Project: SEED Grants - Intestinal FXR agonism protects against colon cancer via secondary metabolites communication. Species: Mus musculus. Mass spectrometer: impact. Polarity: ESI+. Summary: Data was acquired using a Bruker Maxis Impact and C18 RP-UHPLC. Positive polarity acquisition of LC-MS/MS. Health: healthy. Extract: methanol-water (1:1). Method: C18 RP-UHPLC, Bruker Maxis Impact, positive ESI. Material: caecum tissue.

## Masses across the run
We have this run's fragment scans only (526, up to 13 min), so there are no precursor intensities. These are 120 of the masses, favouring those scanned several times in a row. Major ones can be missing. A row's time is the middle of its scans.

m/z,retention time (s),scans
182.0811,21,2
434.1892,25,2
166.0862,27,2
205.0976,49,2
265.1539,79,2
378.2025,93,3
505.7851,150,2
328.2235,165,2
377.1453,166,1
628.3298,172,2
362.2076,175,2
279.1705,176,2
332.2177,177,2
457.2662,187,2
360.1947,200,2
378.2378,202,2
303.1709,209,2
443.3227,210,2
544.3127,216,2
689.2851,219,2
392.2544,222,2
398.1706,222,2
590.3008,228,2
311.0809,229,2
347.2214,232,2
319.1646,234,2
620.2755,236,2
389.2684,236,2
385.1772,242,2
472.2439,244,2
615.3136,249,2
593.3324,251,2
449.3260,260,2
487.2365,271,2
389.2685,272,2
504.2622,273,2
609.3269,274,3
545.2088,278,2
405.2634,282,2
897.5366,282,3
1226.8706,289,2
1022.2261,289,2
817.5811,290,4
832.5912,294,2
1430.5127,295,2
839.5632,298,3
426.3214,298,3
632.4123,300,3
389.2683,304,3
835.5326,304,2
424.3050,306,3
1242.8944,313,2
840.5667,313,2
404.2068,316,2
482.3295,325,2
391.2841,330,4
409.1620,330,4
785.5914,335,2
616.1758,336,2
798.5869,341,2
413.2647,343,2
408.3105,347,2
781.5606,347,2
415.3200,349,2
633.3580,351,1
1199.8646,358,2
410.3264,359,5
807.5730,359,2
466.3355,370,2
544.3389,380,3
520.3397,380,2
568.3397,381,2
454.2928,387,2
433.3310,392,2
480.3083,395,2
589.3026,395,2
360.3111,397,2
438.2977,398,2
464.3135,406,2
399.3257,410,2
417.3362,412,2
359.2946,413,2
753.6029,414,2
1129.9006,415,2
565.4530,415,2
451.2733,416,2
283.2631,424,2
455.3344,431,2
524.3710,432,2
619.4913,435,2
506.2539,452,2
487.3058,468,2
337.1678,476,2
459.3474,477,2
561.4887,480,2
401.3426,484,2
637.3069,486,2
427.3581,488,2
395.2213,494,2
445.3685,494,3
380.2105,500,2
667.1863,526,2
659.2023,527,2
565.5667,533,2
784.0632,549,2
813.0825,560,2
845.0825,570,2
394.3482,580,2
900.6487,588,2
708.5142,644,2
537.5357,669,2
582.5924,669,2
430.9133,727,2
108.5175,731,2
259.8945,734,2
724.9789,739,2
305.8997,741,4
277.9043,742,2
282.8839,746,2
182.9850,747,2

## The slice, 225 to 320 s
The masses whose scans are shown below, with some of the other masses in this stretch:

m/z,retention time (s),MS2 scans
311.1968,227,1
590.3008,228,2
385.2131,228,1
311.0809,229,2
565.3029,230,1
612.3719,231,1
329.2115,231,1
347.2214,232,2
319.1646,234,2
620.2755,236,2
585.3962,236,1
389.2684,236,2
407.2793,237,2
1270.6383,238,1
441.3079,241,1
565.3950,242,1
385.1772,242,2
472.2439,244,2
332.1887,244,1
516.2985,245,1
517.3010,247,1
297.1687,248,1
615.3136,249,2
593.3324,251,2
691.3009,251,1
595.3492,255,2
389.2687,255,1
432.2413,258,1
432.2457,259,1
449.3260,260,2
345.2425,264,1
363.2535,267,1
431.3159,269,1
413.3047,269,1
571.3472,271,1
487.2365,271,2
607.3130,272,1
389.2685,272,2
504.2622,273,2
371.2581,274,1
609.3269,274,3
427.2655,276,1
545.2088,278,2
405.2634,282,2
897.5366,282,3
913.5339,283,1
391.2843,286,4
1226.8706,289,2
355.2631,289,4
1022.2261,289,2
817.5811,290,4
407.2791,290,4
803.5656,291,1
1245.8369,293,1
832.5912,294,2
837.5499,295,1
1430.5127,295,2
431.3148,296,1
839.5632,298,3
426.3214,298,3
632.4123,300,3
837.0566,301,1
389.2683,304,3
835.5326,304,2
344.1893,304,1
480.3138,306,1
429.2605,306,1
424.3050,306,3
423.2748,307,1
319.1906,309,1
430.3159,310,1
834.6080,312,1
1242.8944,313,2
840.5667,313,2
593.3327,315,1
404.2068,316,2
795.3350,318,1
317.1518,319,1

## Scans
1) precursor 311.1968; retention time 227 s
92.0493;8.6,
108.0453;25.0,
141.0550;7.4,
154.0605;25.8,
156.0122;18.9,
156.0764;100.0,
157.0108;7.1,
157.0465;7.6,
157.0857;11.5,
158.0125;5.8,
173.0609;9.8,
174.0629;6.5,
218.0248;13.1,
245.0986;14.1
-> Fragments with one fitting formula: 157.0857 C8H13O3+, 92.0493 C6H6N+.

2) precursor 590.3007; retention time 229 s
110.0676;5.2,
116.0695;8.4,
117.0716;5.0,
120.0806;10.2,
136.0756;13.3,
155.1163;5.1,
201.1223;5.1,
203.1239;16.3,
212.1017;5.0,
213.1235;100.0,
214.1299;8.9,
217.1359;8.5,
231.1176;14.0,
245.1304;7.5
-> C29H44N5O6S+; most likely C29H43N5O6S as [M+H]+. No structure assigned. Class: Polypeptides.
Possible structures for C29H43N5O6S [M+H]+ (probability):
CSCCC(NC(=O)C(N)C(C)C)C(=O)NC(Cc1ccccc1)C(=O)N1CCCC1C(=O)N1CCCC1C(=O)O (in silico) (0.20)
other (0.80)
Annotated peaks:
120.0806 C8H10N+
136.0756 C8H10NO+
201.1223 C9H17N2O3+
212.1017 C9H14N3O3+
213.1235 C10H17N2O3+
214.1299 C8H16N5O2+
217.1359 C10H21N2OS+

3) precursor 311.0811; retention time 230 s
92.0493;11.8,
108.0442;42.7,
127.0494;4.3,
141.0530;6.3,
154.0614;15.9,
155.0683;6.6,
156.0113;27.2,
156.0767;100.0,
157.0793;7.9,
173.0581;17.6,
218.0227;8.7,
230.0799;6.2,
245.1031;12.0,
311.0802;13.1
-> [M+H]+ of C12H14N4O4S, probably Sulfadimethoxine, COc1cc(NS(=O)(=O)c2ccc(N)cc2)nc(OC)n1. Class: Benzene and substituted derivatives.
Possible structures for C12H14N4O4S [M+H]+ (probability):
Sulfadimethoxine, COc1cc(NS(=O)(=O)c2ccc(N)cc2)nc(OC)n1 (0.79)
sulphamoprine, COc1cc(OC)nc(NS(=O)(=O)c2ccc(N)cc2)n1 (0.09)
Sulfadoxine, COc1ncnc(NS(=O)(=O)c2ccc(N)cc2)c1OC (0.05)
other (0.07)
Annotated peaks:
92.0493 C6H6N+ (piece *c1ccc(N)cc1)
108.0442 C6H6NO+
127.0494 C5H7N2O2+ (C7H8N2O2S lost)
154.0614 C6H8N3O2+ (piece *Nc1cc(OC)nc(OC)n1)
156.0113 C6H6NO2S+ (piece *S(=O)(=O)c1ccc(N)cc1)
156.0767 C6H10N3O2+ (piece *Nc1cc(OC)nc(OC)n1)
173.0581 C9H7N3O+•
218.0227 C6H8N3O4S+ (piece *S(=O)(=O)Nc1cc(OC)nc(OC)n1)
245.1031 C12H13N4O2+ (H2O2S lost)
311.0802 precursor

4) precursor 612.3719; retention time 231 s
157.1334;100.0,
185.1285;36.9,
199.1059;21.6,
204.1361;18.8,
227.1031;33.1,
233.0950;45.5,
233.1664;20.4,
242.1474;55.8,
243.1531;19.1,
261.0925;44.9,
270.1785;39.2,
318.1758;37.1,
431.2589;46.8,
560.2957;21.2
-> Fragments with one fitting formula: 157.1334 C8H17N2O+.

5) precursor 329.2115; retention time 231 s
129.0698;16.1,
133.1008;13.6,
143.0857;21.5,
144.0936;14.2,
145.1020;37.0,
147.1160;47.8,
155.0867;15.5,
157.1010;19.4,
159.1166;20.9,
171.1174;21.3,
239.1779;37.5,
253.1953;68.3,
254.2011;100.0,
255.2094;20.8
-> Ion formula C21H29O3+; adduct and structure open. Class: Steroids and steroid derivatives.
Annotated peaks:
129.0698 C10H9+
133.1008 C10H13+ (C11H16O3 lost)
143.0857 C11H11+ (C10H18O3 lost)
144.0936 C11H12+•
147.1160 C11H15+ (C10H14O3 lost)
157.1010 C12H13+ (C9H16O3 lost)
159.1166 C12H15+ (C9H14O3 lost)
171.1174 C13H15+ (C8H14O3 lost)
253.1953 C19H25+ (C2H4O3 lost)

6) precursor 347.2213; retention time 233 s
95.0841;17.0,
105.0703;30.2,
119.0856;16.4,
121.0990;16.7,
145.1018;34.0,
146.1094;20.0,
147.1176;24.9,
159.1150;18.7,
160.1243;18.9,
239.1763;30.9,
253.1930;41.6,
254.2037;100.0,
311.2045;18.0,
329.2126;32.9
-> C21H31O4+; most likely C21H30O4 as [M+H]+. No structure assigned.

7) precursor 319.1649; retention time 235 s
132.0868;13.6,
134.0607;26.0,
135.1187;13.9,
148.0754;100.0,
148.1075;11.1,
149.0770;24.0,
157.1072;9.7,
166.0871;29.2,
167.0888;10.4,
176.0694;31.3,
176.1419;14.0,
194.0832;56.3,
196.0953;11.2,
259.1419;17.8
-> C17H23N2O4+; most likely C17H22N2O4 as [M+H]+. No structure assigned.

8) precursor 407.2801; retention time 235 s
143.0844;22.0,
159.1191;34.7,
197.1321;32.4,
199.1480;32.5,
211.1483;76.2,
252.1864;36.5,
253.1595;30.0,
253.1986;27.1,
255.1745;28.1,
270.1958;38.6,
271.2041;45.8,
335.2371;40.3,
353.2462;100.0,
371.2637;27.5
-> Ion formula C24H39O5+; adduct and structure open.

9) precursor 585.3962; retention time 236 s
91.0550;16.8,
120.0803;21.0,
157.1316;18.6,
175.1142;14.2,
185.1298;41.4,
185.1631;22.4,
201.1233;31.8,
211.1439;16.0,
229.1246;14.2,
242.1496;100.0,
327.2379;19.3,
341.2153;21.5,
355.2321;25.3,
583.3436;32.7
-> Tentative composition C28H53N6O7+.
Annotated peaks:
91.0550 C7H7+
120.0803 C8H10N+
201.1233 C9H17N2O3+
211.1439 C11H19N2O2+
242.1496 C11H20N3O3+
327.2379 C16H31N4O3+

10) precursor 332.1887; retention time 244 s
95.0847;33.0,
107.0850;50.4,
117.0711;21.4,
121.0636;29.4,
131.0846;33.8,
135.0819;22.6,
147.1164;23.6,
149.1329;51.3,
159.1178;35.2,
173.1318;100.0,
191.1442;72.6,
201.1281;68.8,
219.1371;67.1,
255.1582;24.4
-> Ion formula C16H30NO4S+; adduct and structure open.
Annotated peaks:
95.0847 C7H11+
107.0850 C8H11+
131.0846 C10H11+
147.1164 C11H15+
149.1329 C11H17+ (C5H13NO4S lost)
173.1318 C13H17+
201.1281 C14H17O+
219.1371 C14H19O2+
255.1582 C14H23O4+ (C2H7NS lost)

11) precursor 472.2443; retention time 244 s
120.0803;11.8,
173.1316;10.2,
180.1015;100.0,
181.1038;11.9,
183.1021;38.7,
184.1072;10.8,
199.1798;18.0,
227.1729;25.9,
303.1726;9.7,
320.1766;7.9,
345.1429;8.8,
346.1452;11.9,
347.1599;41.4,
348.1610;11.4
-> Tentative composition C25H34N3O6+.
Annotated peaks:
120.0803 C8H10N+
173.1316 C13H17+
180.1015 C10H14NO2+
183.1021 C10H15O3+
199.1798 C11H23N2O+
347.1599 C18H23N2O5+ (C7H11NO lost)

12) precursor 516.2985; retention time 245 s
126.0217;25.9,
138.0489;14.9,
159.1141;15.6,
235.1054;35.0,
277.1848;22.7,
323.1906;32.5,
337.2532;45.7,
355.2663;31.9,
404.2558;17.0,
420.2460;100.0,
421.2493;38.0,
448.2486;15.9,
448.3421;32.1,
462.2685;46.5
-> Ion formula C26H46NO7S+; adduct and structure open. Class: Steroids and steroid derivatives.
Annotated peaks:
126.0217 C2H8NO3S+
138.0489 C8H10S+•
277.1848 C17H27NS+•
323.1906 C18H29NO2S+•
337.2532 C24H33O+
355.2663 C21H39O2S+ (C5H7NO5 lost)
404.2558 C24H36O5+•

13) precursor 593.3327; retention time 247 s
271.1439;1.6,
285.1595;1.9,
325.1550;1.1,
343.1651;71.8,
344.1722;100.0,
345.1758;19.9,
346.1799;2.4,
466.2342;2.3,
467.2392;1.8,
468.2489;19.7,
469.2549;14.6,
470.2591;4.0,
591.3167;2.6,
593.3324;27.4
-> C33H45N4O6+; most likely C33H44N4O6 as [M+H]+. No structure assigned. Class: Tetrapyrroles and derivatives.
Possible structures for C33H44N4O6 [M+H]+ (probability):
CCC1=C(C)C(Cc2[nH]c(C=C3N=C(CC4NC(=O)C(C)C4CC)C(C)=C3CCC(=O)O)c(CCC(=O)O)c2C)NC1=O (in silico) (0.16)
other (0.84)
Annotated peaks:
343.1651 C19H23N2O4+
344.1722 C19H24N2O4+•
468.2489 C26H34N3O5+ (C7H11NO lost)
593.3324 precursor

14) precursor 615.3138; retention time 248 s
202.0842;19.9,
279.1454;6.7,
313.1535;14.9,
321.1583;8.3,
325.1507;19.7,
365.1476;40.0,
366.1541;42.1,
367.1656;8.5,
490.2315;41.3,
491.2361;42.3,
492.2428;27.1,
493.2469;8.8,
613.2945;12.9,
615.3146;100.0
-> Elutes with scan 13, and together they fit one molecule, C33H44N4O6, as [M+H]+ there and [M+Na]+ here. That would make the ion C33H44N4NaO6+.
Annotated peaks:
202.0842 C10H13NNaO2+
313.1535 C18H21N2O3+
321.1583 C20H21N2O2+
325.1507 C14H21N4O5+
365.1476 C19H22N2NaO4+
366.1541 C19H23N2NaO4+•
615.3146 precursor

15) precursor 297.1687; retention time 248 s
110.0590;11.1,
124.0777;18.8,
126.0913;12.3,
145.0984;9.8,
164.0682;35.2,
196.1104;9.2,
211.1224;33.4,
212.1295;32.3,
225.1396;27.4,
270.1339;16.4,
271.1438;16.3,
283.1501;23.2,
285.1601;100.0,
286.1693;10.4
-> Fragments with one fitting formula: 126.0913 C7H12NO+.

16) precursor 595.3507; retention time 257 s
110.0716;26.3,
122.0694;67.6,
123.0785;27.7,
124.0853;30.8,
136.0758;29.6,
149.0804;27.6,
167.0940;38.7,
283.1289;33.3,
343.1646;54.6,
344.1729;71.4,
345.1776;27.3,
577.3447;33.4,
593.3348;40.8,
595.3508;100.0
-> Fragments with one fitting formula: 149.0804 C6H13O4+, 136.0758 C8H10NO+, 110.0716 C5H8N3+. Often a marker: 136.0758 (tyrosine immonium), 110.0716 (histidine immonium); isomers are possible.

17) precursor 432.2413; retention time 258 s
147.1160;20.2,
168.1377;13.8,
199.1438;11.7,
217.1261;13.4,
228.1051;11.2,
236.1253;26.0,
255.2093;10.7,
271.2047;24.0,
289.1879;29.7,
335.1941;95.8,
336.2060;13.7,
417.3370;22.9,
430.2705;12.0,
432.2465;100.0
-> Fragments with one fitting formula: 168.1377 C10H18NO+.

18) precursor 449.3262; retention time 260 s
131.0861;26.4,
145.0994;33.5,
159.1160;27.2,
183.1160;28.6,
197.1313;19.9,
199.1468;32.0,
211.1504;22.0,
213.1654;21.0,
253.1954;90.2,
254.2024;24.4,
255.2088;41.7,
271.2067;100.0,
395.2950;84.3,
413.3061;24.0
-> Ion formula C27H45O5+; adduct and structure open. A better scan would help confirm this.

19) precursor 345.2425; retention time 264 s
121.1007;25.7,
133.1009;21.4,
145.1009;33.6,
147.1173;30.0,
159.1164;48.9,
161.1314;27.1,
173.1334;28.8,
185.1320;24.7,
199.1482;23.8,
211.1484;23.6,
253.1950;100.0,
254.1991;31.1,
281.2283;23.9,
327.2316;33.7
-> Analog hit: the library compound | CC1(C(=O)O)CCCC2(C)C1CCC13CC(CCC21)C1(CO)OC31 | [M+H-H2O]+ | delta +28.0313 | +C2H4. (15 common, 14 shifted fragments) Ion formula C22H33O3+. The formula is firmer than the structure.
Annotated peaks:
121.1007 C9H13+
133.1009 C10H13+
145.1009 C11H13+
147.1173 C11H15+ (C11H18O3 lost)
159.1164 C12H15+ (C10H18O3 lost)
161.1314 C12H17+ (C10H16O3 lost)
185.1320 C14H17+ (C8H16O3 lost)
199.1482 C15H19+ (C7H14O3 lost)
211.1484 C16H19+ (C6H14O3 lost)
253.1950 C19H25+ (C3H8O3 lost)
327.2316 C22H31O2+ (H2O lost)

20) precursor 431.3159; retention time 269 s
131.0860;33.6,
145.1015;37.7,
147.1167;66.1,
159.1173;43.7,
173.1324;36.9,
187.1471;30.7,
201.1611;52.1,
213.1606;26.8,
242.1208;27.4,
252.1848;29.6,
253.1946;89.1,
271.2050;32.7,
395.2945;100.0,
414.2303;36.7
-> Ion formula C27H43O4+; adduct and structure open. Class: Steroids and steroid derivatives.
Annotated peaks:
131.0860 C10H11+
145.1015 C11H13+
147.1167 C11H15+
159.1173 C12H15+
173.1324 C13H17+
187.1471 C14H19+
253.1946 C19H25+ (C8H18O4 lost)
271.2050 C19H27O+ (C8H16O3 lost)
395.2945 C27H39O2+ (2 H2O lost)

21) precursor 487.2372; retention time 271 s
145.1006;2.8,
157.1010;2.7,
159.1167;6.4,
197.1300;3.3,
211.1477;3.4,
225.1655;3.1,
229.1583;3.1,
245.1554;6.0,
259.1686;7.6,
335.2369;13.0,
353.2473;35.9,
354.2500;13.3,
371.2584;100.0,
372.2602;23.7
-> C24H39O8S+; most likely C24H38O8S as [M+H]+. No structure assigned.

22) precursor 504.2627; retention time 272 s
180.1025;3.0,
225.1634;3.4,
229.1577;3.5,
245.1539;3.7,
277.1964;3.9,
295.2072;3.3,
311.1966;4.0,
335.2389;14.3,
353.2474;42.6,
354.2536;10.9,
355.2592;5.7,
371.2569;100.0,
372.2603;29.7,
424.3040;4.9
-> Appears at about the same time as scan 21, and the two masses fit one molecule, C24H38O8S, as [M+H]+ there and [M+NH4]+ here. The ion is then C24H42NO8S+.

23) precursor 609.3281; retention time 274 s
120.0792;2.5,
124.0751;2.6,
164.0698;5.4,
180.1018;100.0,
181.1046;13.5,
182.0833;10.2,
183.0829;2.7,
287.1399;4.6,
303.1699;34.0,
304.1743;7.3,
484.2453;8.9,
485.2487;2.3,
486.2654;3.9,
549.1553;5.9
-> C33H45N4O7+; most likely C33H44N4O7 as [M+H]+. No structure assigned. Class: Tetrapyrroles and derivatives.
Annotated peaks:
164.0698 C9H10NO2+
180.1018 C10H14NO2+
182.0833 C12H10N2+•
303.1699 C17H23N2O3+

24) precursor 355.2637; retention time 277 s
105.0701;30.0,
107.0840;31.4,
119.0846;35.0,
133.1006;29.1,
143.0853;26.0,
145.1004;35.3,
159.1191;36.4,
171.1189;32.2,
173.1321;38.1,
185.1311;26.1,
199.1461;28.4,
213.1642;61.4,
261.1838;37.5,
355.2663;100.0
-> Fragments with one fitting formula: 173.1321 C13H17+, 143.0853 C11H11+, 133.1006 C10H13+, 105.0701 C8H9+.

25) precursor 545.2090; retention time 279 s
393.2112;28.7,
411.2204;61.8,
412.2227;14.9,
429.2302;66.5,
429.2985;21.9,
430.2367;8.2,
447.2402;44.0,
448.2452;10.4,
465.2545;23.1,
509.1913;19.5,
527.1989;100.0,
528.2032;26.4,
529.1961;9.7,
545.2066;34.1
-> Tentative formulas, best first: C23H37N4O7S2+, score 0.10. Neutral losses: H2O to 527.1989.

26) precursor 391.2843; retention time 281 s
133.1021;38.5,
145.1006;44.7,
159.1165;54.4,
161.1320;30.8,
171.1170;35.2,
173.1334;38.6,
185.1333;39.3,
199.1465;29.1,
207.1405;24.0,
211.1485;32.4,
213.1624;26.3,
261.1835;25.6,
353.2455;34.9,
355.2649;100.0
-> Ion formula C24H39O4+; adduct and structure open. A better scan would help confirm this.

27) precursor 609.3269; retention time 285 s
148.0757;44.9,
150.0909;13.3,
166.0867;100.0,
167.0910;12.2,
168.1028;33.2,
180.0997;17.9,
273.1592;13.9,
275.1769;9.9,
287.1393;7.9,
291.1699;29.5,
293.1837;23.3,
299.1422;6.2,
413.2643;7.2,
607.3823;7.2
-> C33H45N4O7+; most likely C33H44N4O7 as [M+H]+. No structure assigned. Class: Tetrapyrroles and derivatives.
Possible structures for C33H44N4O7 [M+H]+ (probability):
CCC1=C(C)C(Cc2[nH]c(Cc3[nH]c(CC4NC(=O)C(C)=C4CCO)c(C)c3CCC(=O)O)c(CCC(=O)O)c2C)NC1=O (0.10)
other (0.90)
Annotated peaks:
148.0757 C9H10NO+
150.0909 C9H12NO+
166.0867 C9H12NO2+
273.1592 C16H21N2O2+
287.1393 C16H19N2O3+
291.1699 C16H23N2O3+
299.1422 C22H19O+
413.2643 C21H37N2O6+ (C12H8N2O lost)

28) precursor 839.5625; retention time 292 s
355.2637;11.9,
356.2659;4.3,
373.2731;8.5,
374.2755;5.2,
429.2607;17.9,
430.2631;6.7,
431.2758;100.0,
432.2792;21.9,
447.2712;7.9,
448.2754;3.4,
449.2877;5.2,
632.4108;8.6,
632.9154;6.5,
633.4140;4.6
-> Ion formula C48H80NaO10+; adduct and structure open. Class: Steroids and steroid derivatives.
Annotated peaks:
355.2637 C24H35O2+
373.2731 C24H37O3+
429.2607 C24H38NaO5+
431.2758 C24H40NaO5+
447.2712 C24H40NaO6+
449.2877 C24H42NaO6+

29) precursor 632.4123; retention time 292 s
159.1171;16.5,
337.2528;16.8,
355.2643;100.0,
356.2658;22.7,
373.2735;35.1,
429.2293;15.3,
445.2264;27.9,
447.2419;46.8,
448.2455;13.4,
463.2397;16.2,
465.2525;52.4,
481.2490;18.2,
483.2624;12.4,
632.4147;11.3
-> Fragments with one fitting formula: 159.1171 C12H15+.

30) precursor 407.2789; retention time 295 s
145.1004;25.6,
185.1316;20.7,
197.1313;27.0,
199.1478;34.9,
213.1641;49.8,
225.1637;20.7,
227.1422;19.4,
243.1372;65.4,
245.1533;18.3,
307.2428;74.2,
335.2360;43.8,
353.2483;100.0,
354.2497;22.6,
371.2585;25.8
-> Ion formula C24H39O5+; adduct and structure open.

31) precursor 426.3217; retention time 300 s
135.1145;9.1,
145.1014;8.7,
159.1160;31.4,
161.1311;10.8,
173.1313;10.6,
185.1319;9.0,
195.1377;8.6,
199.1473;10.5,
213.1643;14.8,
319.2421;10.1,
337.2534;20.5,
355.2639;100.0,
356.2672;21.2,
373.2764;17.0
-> Ion formula C24H44NO5+; adduct and structure open.

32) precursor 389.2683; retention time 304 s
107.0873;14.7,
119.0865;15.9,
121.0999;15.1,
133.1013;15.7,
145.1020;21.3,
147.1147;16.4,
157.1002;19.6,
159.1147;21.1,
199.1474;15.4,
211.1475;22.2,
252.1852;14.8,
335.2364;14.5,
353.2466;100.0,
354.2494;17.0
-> Ion formula C24H37O4+; adduct and structure open. Class: Steroids and steroid derivatives. A better scan would help confirm this.
Possible structures (probability):
3,12-Diketocholanic acid, CC(CCC(=O)O)C1CCC2C3CCC4CC(=O)CCC4(C)C3CC(=O)C12C as [M+H]+ (0.10)
7-Ketodeoxycholic acid, CC(CCC(=O)O)C1CCC2C3C(=O)CC4CC(O)CCC4(C)C3CC(O)C12C as [M+H-H2O]+ (0.07)
3beta-Hydroxy-19-oxochol-5-en-24-oic Acid, CC(CCC(=O)O)C1CCC2C3CC=C4CC(O)CCC4(C=O)C3CCC12C as [M+H]+ (0.04)
3,7-Diketocholanic acid, CC(CCC(=O)O)C1CCC2C3C(=O)CC4CC(=O)CCC4(C)C3CCC12C as [M+H]+ (0.03)
other (0.76)
Annotated peaks:
133.1013 C10H13+
145.1020 C11H13+
157.1002 C12H13+
199.1474 C15H19+ (C9H18O4 lost)
211.1475 C16H19+ (C8H18O4 lost)
335.2364 C24H31O+ (3 H2O lost)
353.2466 C24H33O2+ (2 H2O lost)

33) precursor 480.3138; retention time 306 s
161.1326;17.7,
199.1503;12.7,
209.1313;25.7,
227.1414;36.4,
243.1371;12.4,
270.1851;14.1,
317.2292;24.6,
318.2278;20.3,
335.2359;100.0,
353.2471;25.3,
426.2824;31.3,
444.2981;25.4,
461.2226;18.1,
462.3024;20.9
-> Ion formula C27H46NO4S+; adduct and structure open. Class: Steroids and steroid derivatives.
Possible structures for C27H45NO4S [M+H]+ (probability):
CSCCNC(=O)CCC(C)C1CCC2C3C(=O)CC4CC(O)CCC4(C)C3CC(O)C12C (0.15)
other (0.85)
Annotated peaks:
161.1326 C12H17+
199.1503 C12H23S+
209.1313 C16H17+
243.1371 C16H19O2+
270.1851 C18H24NO+
317.2292 C21H33S+ (C6H13NO4 lost)
335.2359 C24H31O+
353.2471 C24H33O2+
426.2824 C27H40NOS+ (3 H2O lost)
462.3024 C27H44NO3S+ (H2O lost)

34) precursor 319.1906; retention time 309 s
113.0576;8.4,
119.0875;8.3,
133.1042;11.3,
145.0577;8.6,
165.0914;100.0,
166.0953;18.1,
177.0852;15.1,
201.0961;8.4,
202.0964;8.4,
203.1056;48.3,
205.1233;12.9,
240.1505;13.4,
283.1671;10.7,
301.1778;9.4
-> Ion formula C19H27O4+; adduct and structure open.
Annotated peaks:
165.0914 C10H13O2+ (C9H14O2 lost)
203.1056 C13H15O2+ (C6H12O2 lost)
240.1505 C17H20O+•

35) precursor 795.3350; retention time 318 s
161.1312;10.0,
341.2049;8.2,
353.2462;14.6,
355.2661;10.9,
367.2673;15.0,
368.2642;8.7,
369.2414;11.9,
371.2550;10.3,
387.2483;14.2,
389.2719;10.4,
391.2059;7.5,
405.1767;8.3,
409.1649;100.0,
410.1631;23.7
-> C44H52NaO12+; most likely C22H26O6 as [2M+Na]+. No structure assigned. Another ion of the same compound would help confirm this.
Annotated peaks:
353.2462 C24H33O2+
369.2414 C24H33O3+
371.2550 C22H36NaO3+
391.2059 C29H27O+
409.1649 C24H25O6+
410.1631 C29H23NaO+•

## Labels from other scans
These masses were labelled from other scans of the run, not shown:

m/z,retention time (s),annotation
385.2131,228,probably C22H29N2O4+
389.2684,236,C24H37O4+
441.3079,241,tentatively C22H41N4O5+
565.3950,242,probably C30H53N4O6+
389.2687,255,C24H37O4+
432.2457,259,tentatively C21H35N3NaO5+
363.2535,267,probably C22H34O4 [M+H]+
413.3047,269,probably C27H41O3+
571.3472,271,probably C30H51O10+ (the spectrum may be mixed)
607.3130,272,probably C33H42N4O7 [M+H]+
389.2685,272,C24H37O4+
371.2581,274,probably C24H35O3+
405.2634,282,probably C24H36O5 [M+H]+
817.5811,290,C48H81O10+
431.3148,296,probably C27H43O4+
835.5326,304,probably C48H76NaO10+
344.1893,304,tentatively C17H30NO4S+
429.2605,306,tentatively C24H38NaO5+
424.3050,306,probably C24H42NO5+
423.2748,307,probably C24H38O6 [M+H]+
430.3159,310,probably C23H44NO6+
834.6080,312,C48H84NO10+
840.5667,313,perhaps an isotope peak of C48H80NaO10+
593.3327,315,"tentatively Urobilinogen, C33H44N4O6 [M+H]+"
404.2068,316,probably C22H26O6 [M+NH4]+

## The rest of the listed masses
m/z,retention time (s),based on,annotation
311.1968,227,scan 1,unknown
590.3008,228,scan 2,probably C29H43N5O6S [M+H]+
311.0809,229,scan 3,"likely Sulfadimethoxine, C12H14N4O4S [M+H]+, often an added standard"
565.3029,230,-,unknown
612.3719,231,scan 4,unknown
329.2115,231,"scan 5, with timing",probably [M+H-H2O]+ of the molecule that gives 347.2214 (C21H30O4)
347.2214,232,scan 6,probably C21H30O4 [M+H]+
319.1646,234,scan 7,probably C17H22N2O4 [M+H]+
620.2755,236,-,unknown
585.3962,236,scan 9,tentatively C28H53N6O7+
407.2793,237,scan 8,probably C24H39O5+
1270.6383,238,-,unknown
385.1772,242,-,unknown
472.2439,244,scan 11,tentatively C25H34N3O6+
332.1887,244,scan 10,C16H30NO4S+
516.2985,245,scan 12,C26H46NO7S+
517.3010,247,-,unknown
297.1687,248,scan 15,unknown
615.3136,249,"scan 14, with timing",probably [M+Na]+ of the molecule that gives 593.3324 (C33H44N4O6)
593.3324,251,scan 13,probably C33H44N4O6 [M+H]+
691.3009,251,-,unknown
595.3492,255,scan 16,unknown
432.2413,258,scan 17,unknown
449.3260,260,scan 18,probably C27H45O5+
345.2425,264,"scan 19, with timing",probably [M+H-H2O]+ of the molecule that gives 363.2535 (C22H34O4)
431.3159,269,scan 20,C27H43O4+
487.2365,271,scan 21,probably C24H38O8S [M+H]+
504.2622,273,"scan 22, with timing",probably [M+NH4]+ of the molecule that gives 487.2365 (C24H38O8S)
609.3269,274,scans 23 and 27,probably C33H44N4O7 [M+H]+
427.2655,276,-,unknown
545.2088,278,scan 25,unknown
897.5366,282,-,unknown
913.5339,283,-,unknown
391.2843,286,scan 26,probably C24H39O4+
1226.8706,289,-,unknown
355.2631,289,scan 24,unknown
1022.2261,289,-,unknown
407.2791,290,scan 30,probably C24H39O5+
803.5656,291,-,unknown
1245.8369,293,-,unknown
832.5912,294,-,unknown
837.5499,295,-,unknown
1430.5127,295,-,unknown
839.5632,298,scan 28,C48H80NaO10+
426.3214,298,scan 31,probably C24H44NO5+
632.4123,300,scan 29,unknown
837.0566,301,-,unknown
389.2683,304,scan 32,probably C24H37O4+
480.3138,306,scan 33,C27H46NO4S+
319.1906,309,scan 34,C19H27O4+
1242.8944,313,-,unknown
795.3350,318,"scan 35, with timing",probably [2M+Na]+ of the molecule that gives 404.2068 (C22H26O6)
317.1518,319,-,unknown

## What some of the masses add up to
- At 232 s, 2 masses probably come from one molecule, C21H30O4: 347.2214 [M+H]+ and 329.2115 [M+H-H2O]+.
- At 251 s, 2 masses probably come from one molecule, C33H44N4O6: 593.3324 [M+H]+ and 615.3136 [M+Na]+.
- At 267 s, 2 masses probably come from one molecule, C22H34O4: 363.2535 [M+H]+ and 345.2425 [M+H-H2O]+.
- At 271 s, 2 masses probably come from one molecule, C24H38O8S: 487.2365 [M+H]+ and 504.2622 [M+NH4]+.
- At 316 s, 2 masses probably come from one molecule, C22H26O6: 404.2068 [M+NH4]+ and 795.3350 [2M+Na]+.